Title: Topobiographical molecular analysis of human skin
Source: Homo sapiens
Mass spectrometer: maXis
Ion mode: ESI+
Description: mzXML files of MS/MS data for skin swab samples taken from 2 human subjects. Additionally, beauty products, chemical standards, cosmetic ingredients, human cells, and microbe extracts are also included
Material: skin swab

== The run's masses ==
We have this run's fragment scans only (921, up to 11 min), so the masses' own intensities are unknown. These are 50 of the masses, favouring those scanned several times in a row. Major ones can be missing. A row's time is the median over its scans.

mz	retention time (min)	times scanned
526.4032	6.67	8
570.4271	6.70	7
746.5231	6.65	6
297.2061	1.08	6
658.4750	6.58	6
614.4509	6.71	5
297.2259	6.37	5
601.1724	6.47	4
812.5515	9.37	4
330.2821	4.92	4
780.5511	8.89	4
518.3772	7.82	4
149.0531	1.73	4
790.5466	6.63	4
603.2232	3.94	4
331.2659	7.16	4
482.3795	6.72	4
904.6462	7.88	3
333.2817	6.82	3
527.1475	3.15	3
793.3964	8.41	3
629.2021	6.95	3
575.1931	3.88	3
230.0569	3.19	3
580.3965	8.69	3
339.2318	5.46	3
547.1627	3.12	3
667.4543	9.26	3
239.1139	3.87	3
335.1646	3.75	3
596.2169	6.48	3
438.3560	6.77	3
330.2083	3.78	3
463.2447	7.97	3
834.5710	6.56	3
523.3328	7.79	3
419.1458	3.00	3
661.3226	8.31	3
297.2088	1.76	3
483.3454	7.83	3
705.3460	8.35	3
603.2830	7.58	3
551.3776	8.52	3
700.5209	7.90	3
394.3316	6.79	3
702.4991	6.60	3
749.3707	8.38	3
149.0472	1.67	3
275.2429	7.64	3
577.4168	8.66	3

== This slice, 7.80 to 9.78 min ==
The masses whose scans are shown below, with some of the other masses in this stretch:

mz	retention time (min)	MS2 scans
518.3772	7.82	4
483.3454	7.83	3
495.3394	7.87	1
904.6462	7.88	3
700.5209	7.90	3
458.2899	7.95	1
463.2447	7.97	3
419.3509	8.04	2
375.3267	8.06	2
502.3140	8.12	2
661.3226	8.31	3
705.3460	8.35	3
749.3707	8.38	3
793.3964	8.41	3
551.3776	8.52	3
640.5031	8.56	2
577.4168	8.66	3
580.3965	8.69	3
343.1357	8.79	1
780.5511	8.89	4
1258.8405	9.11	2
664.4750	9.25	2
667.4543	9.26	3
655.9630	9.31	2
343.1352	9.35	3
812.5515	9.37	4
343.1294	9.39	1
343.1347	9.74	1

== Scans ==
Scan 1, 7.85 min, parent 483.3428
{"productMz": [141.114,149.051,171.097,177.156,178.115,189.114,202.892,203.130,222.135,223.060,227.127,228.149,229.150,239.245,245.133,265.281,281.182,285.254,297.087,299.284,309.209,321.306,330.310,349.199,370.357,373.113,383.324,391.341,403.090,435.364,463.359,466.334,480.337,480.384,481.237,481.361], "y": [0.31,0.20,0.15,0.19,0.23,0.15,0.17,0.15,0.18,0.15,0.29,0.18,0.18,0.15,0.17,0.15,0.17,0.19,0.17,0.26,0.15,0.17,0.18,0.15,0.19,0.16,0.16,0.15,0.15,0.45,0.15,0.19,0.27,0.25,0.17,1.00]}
Ion formula probably C26H47N2O6+. This ion alone may not settle the call.

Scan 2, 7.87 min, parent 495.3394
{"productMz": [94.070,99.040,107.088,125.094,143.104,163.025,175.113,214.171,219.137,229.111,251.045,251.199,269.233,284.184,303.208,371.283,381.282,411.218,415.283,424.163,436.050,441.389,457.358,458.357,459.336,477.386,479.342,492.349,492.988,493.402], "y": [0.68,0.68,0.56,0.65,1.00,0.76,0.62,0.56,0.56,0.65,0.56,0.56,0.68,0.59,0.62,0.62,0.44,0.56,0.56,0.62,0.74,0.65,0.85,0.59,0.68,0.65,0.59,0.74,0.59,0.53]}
Ion formula probably C30H48NaO4+. This ion alone may not settle the call.

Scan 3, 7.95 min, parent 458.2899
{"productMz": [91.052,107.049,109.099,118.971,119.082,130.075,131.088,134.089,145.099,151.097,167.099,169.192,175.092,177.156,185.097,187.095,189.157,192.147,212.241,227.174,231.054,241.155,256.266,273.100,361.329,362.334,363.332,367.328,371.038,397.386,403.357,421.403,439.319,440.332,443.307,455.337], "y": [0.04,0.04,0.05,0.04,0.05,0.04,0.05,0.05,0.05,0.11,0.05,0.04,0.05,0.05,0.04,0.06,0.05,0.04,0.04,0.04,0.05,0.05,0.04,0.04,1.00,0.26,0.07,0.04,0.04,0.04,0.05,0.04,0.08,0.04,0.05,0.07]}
Ion formula probably C25H41NNaO5+. This ion alone may not settle the call. Some main peaks are unassigned, so the spectrum may be mixed.

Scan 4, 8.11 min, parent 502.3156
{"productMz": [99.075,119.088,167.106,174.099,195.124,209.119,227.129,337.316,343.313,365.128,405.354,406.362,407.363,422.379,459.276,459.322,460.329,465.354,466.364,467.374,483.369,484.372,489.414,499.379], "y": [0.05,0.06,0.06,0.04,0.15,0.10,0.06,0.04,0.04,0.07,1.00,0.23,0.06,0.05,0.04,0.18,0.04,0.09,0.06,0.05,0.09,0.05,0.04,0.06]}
Ion formula probably C27H45NNaO6+. This ion alone may not settle the call. Some main peaks are unassigned, so the spectrum may be mixed.

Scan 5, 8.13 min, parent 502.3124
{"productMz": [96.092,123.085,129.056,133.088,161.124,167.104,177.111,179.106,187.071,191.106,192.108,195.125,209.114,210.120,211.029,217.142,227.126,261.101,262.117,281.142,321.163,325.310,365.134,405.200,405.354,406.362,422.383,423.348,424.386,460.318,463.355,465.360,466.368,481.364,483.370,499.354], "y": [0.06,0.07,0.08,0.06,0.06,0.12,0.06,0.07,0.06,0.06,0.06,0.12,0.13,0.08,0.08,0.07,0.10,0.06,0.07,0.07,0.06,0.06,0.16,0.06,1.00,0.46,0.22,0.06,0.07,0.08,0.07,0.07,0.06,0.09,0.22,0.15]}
Ion formula probably C27H45NNaO6+. This ion alone may not settle the call. Some main peaks are unassigned, so the spectrum may be mixed.

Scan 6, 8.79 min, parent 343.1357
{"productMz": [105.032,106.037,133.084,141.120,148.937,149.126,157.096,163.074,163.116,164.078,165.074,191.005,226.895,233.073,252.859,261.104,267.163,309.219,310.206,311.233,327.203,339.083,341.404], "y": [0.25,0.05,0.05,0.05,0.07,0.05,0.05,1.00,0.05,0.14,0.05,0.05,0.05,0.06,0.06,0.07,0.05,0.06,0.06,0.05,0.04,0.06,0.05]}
Ion formula probably C16H23O8+. A better scan would help confirm this. Confidence 0.73.
Fragment ions:
  165.074 C6H13O5+
  163.074 C10H11O2+
  133.084 C6H13O3+
  105.032 C7H5O+

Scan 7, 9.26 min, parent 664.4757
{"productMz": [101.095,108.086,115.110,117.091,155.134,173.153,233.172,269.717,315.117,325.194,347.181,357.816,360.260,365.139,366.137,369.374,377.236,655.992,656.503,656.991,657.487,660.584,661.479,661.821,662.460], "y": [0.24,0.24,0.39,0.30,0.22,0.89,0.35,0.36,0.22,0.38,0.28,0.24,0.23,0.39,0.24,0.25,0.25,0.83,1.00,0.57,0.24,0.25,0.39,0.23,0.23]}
Ion formula probably C36H67NNaO8+. This ion alone may not settle the call.

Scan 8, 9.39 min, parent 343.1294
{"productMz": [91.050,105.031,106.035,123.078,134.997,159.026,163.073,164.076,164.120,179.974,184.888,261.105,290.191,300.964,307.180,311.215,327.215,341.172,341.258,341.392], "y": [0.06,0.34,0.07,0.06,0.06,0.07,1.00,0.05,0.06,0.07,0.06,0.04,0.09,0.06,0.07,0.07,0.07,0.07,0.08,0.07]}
Ion formula probably C13H24N2NaO5S+. The call may need more than this one scan. Confidence 0.53.
Fragment ions:
  134.997 C4H4N2NaS+

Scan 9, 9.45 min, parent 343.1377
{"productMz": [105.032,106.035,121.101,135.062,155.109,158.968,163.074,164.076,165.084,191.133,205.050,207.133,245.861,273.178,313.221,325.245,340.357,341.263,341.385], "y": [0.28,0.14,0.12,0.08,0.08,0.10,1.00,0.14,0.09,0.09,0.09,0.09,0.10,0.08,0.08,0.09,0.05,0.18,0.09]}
Ion formula probably C16H23O8+. This ion alone may not settle the call. Confidence 0.67.
Fragment ions:
  163.074 C10H11O2+
  121.101 C9H13+
  105.032 C7H5O+

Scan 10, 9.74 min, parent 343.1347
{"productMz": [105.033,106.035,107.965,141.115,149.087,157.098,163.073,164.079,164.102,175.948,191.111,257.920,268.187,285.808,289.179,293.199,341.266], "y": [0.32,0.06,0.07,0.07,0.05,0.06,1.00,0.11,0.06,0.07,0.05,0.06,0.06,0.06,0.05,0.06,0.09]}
Ion formula probably C16H23O8+. A better scan would help confirm this. Confidence 0.72.
Fragment ions:
  163.073 C10H11O2+
  157.098 C12H13+
  105.033 C7H5O+

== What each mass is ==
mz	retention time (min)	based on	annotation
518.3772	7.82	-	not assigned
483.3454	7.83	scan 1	tentatively C26H47N2O6+
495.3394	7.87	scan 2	tentatively C30H48NaO4+
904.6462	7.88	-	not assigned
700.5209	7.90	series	probably an ethoxylated polymer, one of a series with steps of C2H4O
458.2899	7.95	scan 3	tentatively C25H41NNaO5+ (the spectrum may be mixed)
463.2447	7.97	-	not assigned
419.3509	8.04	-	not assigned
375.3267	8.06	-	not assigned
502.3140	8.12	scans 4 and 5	tentatively C27H45NNaO6+ (the spectrum may be mixed)
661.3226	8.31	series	probably an ethoxylated polymer, one of a series with steps of C2H4O
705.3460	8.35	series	probably an ethoxylated polymer, one of a series with steps of C2H4O
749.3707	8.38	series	probably an ethoxylated polymer, one of a series with steps of C2H4O
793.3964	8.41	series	probably an ethoxylated polymer, one of a series with steps of C2H4O
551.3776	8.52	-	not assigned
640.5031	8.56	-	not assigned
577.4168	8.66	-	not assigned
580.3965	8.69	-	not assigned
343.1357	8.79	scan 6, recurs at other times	tentatively C16H23O8+ (perhaps background, or a peak's tail)
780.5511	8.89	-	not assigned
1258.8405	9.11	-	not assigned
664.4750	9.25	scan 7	tentatively C36H67NNaO8+
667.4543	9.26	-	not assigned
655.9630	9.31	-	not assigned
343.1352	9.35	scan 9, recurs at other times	tentatively C16H23O8+ (perhaps background, or a peak's tail)
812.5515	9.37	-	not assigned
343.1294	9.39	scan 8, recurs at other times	tentatively C13H24N2NaO5S+ (perhaps background, or a peak's tail)
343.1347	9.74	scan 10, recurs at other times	tentatively C16H23O8+ (perhaps background, or a peak's tail)